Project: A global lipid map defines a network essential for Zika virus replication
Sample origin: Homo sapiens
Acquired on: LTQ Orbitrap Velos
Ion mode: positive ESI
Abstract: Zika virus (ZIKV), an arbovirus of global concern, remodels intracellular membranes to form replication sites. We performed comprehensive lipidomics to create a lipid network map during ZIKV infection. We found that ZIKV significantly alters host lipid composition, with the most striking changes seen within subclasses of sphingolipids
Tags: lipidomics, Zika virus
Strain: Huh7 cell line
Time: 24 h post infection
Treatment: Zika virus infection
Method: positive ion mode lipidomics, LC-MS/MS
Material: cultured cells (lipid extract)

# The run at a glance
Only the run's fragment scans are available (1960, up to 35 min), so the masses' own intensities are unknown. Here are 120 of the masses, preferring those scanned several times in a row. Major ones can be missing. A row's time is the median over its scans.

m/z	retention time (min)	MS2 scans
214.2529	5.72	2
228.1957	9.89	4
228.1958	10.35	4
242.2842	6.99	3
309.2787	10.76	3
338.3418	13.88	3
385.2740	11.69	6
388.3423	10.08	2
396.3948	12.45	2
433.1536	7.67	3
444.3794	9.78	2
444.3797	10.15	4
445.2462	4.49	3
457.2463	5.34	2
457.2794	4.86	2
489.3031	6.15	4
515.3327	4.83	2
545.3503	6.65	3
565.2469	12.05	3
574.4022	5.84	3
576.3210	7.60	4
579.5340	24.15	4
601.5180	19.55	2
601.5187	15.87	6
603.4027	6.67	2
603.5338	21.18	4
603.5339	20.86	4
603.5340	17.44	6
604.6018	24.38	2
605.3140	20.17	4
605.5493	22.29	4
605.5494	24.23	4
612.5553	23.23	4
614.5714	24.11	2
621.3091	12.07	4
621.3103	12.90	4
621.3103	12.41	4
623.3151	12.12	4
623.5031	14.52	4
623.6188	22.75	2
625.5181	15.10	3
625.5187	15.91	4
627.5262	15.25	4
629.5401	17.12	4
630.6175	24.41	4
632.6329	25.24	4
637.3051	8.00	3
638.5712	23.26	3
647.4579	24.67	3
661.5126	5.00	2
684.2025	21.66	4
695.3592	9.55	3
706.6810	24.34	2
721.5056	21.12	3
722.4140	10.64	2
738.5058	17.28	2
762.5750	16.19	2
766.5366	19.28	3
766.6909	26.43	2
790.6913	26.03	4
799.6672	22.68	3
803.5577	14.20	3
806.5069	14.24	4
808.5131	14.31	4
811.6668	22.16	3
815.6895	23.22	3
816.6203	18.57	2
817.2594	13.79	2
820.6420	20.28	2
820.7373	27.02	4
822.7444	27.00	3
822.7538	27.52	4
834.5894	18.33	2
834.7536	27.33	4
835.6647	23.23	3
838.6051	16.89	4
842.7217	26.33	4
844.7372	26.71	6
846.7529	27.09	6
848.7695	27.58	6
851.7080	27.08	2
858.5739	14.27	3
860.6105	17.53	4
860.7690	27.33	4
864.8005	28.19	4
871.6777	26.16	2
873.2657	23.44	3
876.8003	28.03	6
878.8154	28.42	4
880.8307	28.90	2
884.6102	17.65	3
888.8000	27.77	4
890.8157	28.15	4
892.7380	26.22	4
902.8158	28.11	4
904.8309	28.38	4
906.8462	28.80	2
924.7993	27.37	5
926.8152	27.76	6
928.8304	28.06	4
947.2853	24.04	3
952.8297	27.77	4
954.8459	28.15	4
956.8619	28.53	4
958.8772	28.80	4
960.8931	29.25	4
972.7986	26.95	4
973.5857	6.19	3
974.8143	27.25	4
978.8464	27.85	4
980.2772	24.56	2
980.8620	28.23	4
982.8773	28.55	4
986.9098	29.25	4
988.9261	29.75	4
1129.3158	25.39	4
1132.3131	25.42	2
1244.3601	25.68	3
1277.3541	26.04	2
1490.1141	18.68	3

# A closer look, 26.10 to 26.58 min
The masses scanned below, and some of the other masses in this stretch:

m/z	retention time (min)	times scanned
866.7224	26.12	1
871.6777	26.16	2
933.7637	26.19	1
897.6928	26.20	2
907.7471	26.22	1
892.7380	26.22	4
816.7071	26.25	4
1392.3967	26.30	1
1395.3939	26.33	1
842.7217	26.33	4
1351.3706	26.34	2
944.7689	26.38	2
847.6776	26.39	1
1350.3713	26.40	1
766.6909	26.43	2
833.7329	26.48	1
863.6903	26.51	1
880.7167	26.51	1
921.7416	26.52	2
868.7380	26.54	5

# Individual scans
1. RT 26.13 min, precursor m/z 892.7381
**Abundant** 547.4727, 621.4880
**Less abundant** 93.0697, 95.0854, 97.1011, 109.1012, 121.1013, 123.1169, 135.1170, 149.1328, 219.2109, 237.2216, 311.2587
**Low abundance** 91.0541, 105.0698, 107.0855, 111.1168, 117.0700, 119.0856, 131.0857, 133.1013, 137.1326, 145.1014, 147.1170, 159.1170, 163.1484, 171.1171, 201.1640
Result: Lipid: TG 54:8 (C57H94O6, [M+NH4]+).
Annotated peaks: m/z 91.0541 C7H7+; m/z 93.0697 C7H9+; m/z 95.0854 C7H11+; m/z 97.1011 C7H13+; m/z 105.0698 C8H9+; m/z 107.0855 C8H11+; m/z 109.1012 C8H13+; m/z 111.1168 C8H15+; m/z 117.0700 C9H9+; m/z 119.0856 C9H11+; m/z 121.1013 C9H13+; m/z 123.1169 C9H15+; m/z 131.0857 C10H11+; m/z 133.1013 C10H13+; m/z 135.1170 C10H15+; m/z 137.1326 C10H17+; m/z 145.1014 C11H13+; m/z 147.1170 C11H15+; m/z 149.1328 C11H17+; m/z 159.1170 C12H15+; m/z 163.1484 C12H19+; m/z 171.1171 C13H15+; m/z 201.1640 C15H21+; m/z 219.2109 C16H27+; m/z 237.2216 C16H29O+; m/z 311.2587 C19H35O3+; m/z 547.4727 C35H63O4+; m/z 621.4880 C41H65O4+

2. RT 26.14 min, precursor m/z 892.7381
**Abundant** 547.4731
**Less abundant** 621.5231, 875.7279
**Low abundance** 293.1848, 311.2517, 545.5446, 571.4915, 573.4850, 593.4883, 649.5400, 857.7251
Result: Ion C57H98NO6+, likely [M+NH4]+ of C57H94O6; structure open. Confidence 1.00. Class: Glycerolipids.
Annotated peaks: m/z 547.4731 C35H63O4+; m/z 621.5231 C42H69O3+

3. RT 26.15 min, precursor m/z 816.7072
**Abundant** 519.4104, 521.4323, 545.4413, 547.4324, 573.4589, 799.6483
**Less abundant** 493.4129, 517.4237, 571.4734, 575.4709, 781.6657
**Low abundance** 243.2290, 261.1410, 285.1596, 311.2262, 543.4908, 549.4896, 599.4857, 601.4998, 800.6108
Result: Tentative composition C51H94NO6+. Much of the strong signal is not assigned to this ion.

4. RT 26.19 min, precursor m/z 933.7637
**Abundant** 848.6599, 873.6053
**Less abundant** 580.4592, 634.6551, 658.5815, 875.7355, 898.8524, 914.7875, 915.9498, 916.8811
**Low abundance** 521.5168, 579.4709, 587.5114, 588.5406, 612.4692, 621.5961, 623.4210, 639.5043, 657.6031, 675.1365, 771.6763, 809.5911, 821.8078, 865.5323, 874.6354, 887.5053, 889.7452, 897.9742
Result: Tentative composition C59H101N2O6+. Another ion of the same compound would help confirm this.

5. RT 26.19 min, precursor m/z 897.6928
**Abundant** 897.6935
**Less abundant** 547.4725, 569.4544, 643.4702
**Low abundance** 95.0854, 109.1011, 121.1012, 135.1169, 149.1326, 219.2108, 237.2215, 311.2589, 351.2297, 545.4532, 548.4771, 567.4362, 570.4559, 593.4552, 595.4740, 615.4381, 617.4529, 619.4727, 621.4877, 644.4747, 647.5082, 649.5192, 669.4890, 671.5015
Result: Appears at about the same time as scan 1, and the two masses fit one molecule, C57H94O6, as [M+NH4]+ there and [M+Na]+ here. So this ion is probably C57H94NaO6+.
Annotated peaks: m/z 95.0854 C7H11+; m/z 109.1011 C8H13+; m/z 121.1012 C9H13+; m/z 135.1169 C10H15+; m/z 219.2108 C16H27+; m/z 237.2215 C16H29O+; m/z 311.2589 C19H35O3+; m/z 351.2297 C22H32NaO2+; m/z 547.4725 C35H63O4+; m/z 617.4529 C39H62NaO4+; m/z 897.6935 C57H94NaO6+ (precursor)

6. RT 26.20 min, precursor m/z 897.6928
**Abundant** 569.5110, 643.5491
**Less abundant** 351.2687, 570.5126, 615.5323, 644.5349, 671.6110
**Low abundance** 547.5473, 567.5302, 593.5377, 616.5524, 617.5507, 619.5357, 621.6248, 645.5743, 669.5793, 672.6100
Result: Comes out with scan 1, and together they fit one molecule, C57H94O6, as [M+NH4]+ there and [M+Na]+ here. The ion is then C57H94NaO6+.

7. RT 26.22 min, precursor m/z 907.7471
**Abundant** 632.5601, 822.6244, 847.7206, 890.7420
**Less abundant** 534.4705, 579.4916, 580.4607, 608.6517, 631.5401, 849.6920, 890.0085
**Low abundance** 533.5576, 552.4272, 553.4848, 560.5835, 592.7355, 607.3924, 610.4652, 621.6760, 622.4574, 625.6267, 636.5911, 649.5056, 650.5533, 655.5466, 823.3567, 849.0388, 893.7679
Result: Tentative composition C57H99N2O6+. Another ion of the same compound would help confirm this. Confidence 0.57.
Annotated peaks: m/z 534.4705 C30H64NO6+; m/z 580.4607 C37H60N2O3+•; m/z 631.5401 C39H71N2O4+; m/z 632.5601 C40H74NO4+; m/z 636.5911 C40H78NO4+; m/z 650.5533 C43H72NO3+; m/z 847.7206 C56H95O5+ (loss of CH4N2O)

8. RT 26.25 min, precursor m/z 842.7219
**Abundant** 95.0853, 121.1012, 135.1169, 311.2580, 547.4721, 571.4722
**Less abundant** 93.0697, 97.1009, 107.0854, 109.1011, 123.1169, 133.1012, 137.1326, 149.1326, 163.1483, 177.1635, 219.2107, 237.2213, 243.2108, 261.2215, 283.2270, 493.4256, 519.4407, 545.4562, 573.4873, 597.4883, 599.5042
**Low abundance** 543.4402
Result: Level 3: TG 50:5 | C53H92O6 | [M+NH4]+.
Annotated peaks: m/z 93.0697 C7H9+; m/z 95.0853 C7H11+; m/z 97.1009 C7H13+; m/z 107.0854 C8H11+; m/z 109.1011 C8H13+; m/z 121.1012 C9H13+; m/z 123.1169 C9H15+; m/z 133.1012 C10H13+; m/z 135.1169 C10H15+; m/z 137.1326 C10H17+; m/z 149.1326 C11H17+; m/z 163.1483 C12H19+; m/z 177.1635 C13H21+; m/z 219.2107 C16H27+; m/z 237.2213 C16H29O+; m/z 243.2108 C18H27+; m/z 261.2215 C18H29O+; m/z 283.2270 C17H31O3+; m/z 311.2580 C19H35O3+; m/z 493.4256 C31H57O4+; m/z 519.4407 C33H59O4+; m/z 543.4402 C35H59O4+; m/z 545.4562 C35H61O4+; m/z 547.4721 C35H63O4+; m/z 571.4722 C37H63O4+; m/z 573.4873 C37H65O4+; m/z 597.4883 C39H65O4+; m/z 599.5042 C39H67O4+

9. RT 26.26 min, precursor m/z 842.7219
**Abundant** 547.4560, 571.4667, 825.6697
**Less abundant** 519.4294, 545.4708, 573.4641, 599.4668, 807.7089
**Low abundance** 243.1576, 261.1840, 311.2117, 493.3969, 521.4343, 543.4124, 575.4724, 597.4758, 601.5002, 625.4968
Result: Ion formula C53H96NO6+; adduct and structure open.

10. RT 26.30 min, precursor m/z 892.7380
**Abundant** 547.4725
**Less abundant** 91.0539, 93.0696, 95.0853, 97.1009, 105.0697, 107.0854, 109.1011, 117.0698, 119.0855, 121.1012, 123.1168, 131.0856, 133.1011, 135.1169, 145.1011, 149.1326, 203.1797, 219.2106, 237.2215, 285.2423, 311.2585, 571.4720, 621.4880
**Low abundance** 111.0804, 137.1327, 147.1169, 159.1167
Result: Level 3: TG 54:8 | C57H94O6 | [M+NH4]+. Only the total of carbons and double bonds is known.
Annotated peaks: m/z 91.0539 C7H7+; m/z 93.0696 C7H9+; m/z 95.0853 C7H11+; m/z 97.1009 C7H13+; m/z 105.0697 C8H9+; m/z 107.0854 C8H11+; m/z 109.1011 C8H13+; m/z 111.0804 C7H11O+; m/z 117.0698 C9H9+; m/z 119.0855 C9H11+; m/z 121.1012 C9H13+; m/z 123.1168 C9H15+; m/z 131.0856 C10H11+; m/z 133.1011 C10H13+; m/z 135.1169 C10H15+; m/z 137.1327 C10H17+; m/z 145.1011 C11H13+; m/z 147.1169 C11H15+; m/z 149.1326 C11H17+; m/z 159.1167 C12H15+; m/z 203.1797 C15H23+; m/z 219.2106 C16H27+; m/z 237.2215 C16H29O+; m/z 285.2423 C17H33O3+; m/z 311.2585 C19H35O3+; m/z 547.4725 C35H63O4+; m/z 571.4720 C37H63O4+; m/z 621.4880 C41H65O4+

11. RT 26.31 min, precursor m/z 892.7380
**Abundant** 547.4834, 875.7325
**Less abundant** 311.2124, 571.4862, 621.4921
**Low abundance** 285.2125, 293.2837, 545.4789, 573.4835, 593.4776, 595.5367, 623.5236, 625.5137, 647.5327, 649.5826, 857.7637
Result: Ion formula C57H98NO6+; adduct and structure open.

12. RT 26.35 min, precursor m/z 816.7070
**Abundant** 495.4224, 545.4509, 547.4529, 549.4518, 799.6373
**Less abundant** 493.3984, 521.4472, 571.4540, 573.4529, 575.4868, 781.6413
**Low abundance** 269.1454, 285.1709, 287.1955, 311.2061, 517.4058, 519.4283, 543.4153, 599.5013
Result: Tentative composition C51H94NO6+. Much of the strong signal is not assigned to this ion.

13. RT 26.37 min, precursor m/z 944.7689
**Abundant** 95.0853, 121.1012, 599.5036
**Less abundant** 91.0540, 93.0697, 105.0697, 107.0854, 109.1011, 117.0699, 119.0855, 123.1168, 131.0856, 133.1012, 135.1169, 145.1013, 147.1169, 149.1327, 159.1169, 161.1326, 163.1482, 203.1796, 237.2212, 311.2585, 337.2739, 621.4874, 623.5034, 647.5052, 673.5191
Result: Lipid: TG 58:10 (C61H98O6, [M+NH4]+).
Annotated peaks: m/z 91.0540 C7H7+; m/z 93.0697 C7H9+; m/z 95.0853 C7H11+; m/z 105.0697 C8H9+; m/z 107.0854 C8H11+; m/z 109.1011 C8H13+; m/z 117.0699 C9H9+; m/z 119.0855 C9H11+; m/z 121.1012 C9H13+; m/z 123.1168 C9H15+; m/z 131.0856 C10H11+; m/z 133.1012 C10H13+; m/z 135.1169 C10H15+; m/z 145.1013 C11H13+; m/z 147.1169 C11H15+; m/z 149.1327 C11H17+; m/z 159.1169 C12H15+; m/z 161.1326 C12H17+; m/z 163.1482 C12H19+; m/z 203.1796 C15H23+; m/z 237.2212 C16H29O+; m/z 311.2585 C19H35O3+; m/z 337.2739 C21H37O3+; m/z 599.5036 C39H67O4+; m/z 621.4874 C41H65O4+; m/z 623.5034 C41H67O4+; m/z 647.5052 C43H67O4+; m/z 673.5191 C45H69O4+

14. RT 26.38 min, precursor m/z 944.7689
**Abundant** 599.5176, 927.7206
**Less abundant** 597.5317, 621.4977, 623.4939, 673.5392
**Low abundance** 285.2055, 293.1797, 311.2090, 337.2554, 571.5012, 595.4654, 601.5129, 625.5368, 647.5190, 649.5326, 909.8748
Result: Ion formula C61H102NO6+; adduct and structure open. Confidence 0.96. Class: Glycerolipids.
Annotated peaks: m/z 599.5176 C43H67O+; m/z 621.4977 C37H67NO6+•; m/z 623.4939 C40H65NO4+•; m/z 625.5368 C45H69O+; m/z 673.5392 C42H73O6+

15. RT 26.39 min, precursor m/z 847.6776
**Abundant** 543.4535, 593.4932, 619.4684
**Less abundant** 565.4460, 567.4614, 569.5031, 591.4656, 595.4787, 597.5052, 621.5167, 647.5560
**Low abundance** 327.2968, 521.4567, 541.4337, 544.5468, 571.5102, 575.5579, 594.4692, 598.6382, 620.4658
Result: Elutes with scan 8, and together they fit one molecule, C53H92O6, as [M+NH4]+ there and [M+Na]+ here. That would make the ion C53H92NaO6+.
Annotated peaks: m/z 521.4567 C33H61O4+; m/z 543.4535 C37H60NaO+; m/z 571.5102 C38H67O3+; m/z 597.5052 C34H70NaO6+; m/z 619.4684 C39H64NaO4+; m/z 647.5560 C39H76NaO5+

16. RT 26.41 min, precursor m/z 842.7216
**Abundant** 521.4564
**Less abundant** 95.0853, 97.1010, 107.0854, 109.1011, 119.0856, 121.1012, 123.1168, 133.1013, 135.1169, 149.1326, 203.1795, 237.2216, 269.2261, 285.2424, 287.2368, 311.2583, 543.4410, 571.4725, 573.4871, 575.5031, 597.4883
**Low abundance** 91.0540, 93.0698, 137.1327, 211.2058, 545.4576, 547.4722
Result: [M+NH4]+ of TG 50:5, C53H92O6 (rule-based lipid annotation).
Annotated peaks: m/z 91.0540 C7H7+; m/z 93.0698 C7H9+; m/z 95.0853 C7H11+; m/z 97.1010 C7H13+; m/z 107.0854 C8H11+; m/z 109.1011 C8H13+; m/z 119.0856 C9H11+; m/z 121.1012 C9H13+; m/z 123.1168 C9H15+; m/z 133.1013 C10H13+; m/z 135.1169 C10H15+; m/z 137.1327 C10H17+; m/z 149.1326 C11H17+; m/z 203.1795 C15H23+; m/z 211.2058 C14H27O+; m/z 237.2216 C16H29O+; m/z 269.2261 C20H29+; m/z 285.2424 C17H33O3+; m/z 287.2368 C20H31O+; m/z 311.2583 C19H35O3+; m/z 521.4564 C33H61O4+; m/z 543.4410 C35H59O4+; m/z 545.4576 C35H61O4+; m/z 547.4722 C35H63O4+; m/z 571.4725 C37H63O4+; m/z 573.4871 C37H65O4+; m/z 575.5031 C37H67O4+; m/z 597.4883 C39H65O4+

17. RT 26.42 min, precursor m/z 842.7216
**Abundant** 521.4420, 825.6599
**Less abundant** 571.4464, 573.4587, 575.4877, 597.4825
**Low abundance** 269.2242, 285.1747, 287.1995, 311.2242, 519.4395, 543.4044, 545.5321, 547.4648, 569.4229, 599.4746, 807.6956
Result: Ion formula C53H96NO6+; adduct and structure open.

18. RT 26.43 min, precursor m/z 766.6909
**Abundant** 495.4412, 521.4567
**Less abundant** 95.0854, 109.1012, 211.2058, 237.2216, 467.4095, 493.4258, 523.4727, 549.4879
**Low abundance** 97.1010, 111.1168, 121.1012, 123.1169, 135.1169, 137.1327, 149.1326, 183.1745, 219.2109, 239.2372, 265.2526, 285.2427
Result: Level 3: TG 44:1 | C47H88O6 | [M+NH4]+. Sum composition; the individual chains are not resolved.
Annotated peaks: m/z 95.0854 C7H11+; m/z 97.1010 C7H13+; m/z 109.1012 C8H13+; m/z 111.1168 C8H15+; m/z 121.1012 C9H13+; m/z 123.1169 C9H15+; m/z 135.1169 C10H15+; m/z 137.1327 C10H17+; m/z 183.1745 C12H23O+; m/z 211.2058 C14H27O+; m/z 237.2216 C16H29O+; m/z 467.4095 C29H55O4+; m/z 493.4258 C31H57O4+; m/z 495.4412 C31H59O4+; m/z 521.4567 C33H61O4+; m/z 523.4727 C33H63O4+; m/z 549.4879 C35H65O4+

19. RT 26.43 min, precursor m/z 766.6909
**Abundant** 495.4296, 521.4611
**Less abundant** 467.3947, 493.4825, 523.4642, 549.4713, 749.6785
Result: Ion formula C47H92NO6+; adduct and structure open.

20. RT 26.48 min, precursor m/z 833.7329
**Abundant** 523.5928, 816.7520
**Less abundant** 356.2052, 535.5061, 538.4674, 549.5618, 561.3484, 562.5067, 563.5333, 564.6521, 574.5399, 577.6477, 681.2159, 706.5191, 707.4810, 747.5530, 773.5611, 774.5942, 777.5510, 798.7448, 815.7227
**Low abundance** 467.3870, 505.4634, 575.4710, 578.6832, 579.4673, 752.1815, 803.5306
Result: Tentative composition C51H97N2O6+. Another ion of the same compound would help confirm this.

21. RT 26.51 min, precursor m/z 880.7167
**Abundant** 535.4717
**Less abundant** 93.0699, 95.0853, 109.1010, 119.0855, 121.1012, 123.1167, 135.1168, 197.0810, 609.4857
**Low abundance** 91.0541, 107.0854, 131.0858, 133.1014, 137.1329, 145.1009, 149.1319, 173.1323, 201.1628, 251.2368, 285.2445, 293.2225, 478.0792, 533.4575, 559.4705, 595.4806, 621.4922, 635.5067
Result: Small ions: 173.1323 C13H17+, 149.1319 C11H17+, 145.1009 C11H13+, 137.1329 C10H17+, 135.1168 C10H15+, 133.1014 C10H13+, 131.0858 C10H11+, 123.1167 C9H15+, 121.1012 C9H13+, 119.0855 C9H11+, 109.1010 C8H13+, 107.0854 C8H11+, 95.0853 C7H11+, 93.0699 C7H9+, 91.0541 C7H7+. No formula scored well. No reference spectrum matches.

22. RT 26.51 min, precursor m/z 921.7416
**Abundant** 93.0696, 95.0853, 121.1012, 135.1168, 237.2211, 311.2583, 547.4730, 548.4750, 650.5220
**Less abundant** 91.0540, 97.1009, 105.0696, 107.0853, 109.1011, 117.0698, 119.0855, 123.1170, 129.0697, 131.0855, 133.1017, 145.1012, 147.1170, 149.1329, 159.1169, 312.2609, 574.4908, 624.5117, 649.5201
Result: Small ions: 159.1169 C12H15+, 149.1329 C11H17+, 147.1170 C11H15+, 145.1012 C11H13+, 135.1168 C10H15+, 133.1017 C10H13+, 131.0855 C10H11+, 129.0697 C10H9+, 123.1170 C9H15+, 121.1012 C9H13+, 119.0855 C9H11+, 117.0698 C9H9+, 109.1011 C8H13+, 107.0853 C8H11+, 105.0696 C8H9+, 97.1009 C7H13+, 95.0853 C7H11+, 93.0696 C7H9+, 91.0540 C7H7+. Commonly read as 91.0540 (benzyl or tropylium), though other structures fit. No formula scored well. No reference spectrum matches.

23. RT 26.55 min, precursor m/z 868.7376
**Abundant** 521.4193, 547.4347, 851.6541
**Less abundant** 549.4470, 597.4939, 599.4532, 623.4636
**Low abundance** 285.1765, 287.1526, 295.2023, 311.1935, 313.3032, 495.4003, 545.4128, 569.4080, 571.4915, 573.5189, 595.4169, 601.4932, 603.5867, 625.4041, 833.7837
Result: Tentative composition C55H98NO6+. Confidence 0.87. Class: Glycerolipids.
Annotated peaks: m/z 521.4193 C32H57O5+; m/z 547.4347 C34H59O5+; m/z 571.4915 C34H67O6+; m/z 599.4532 C37H61NO5+•

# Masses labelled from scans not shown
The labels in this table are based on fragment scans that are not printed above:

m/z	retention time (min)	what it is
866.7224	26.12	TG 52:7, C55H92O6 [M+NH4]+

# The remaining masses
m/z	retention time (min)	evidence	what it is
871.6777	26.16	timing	probably [M+Na]+ of the molecule that gives 866.7224 (TG 52:7)
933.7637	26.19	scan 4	tentatively C59H101N2O6+
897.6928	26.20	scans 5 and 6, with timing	probably [M+Na]+ of the molecule that gives 892.7380 (TG 54:8)
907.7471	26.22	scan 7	tentatively C57H99N2O6+
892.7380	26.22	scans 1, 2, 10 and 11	TG 54:8, C57H94O6 [M+NH4]+
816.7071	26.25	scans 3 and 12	tentatively C51H94NO6+ (the spectrum may be mixed)
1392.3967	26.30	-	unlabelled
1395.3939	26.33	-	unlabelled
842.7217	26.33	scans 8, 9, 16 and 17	TG 50:5, C53H92O6 [M+NH4]+
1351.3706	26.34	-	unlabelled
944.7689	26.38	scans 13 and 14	TG 58:10, C61H98O6 [M+NH4]+
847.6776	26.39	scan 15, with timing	probably [M+Na]+ of the molecule that gives 842.7217 (TG 50:5)
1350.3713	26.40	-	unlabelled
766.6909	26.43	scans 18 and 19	TG 44:1, C47H88O6 [M+NH4]+
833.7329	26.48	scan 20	tentatively C51H97N2O6+
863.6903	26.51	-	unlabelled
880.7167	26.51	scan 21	unlabelled
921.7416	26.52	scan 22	unlabelled
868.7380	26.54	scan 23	tentatively C55H98NO6+

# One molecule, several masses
- At 26.12 min, 2 masses probably come from one molecule, TG 52:7 (C55H92O6): 866.7224 [M+NH4]+ and 871.6777 [M+Na]+.
- At 26.22 min, 2 masses probably come from one molecule, TG 54:8 (C57H94O6): 892.7380 [M+NH4]+ and 897.6928 [M+Na]+.
- At 26.33 min, 2 masses probably come from one molecule, TG 50:5 (C53H92O6): 842.7217 [M+NH4]+ and 847.6776 [M+Na]+.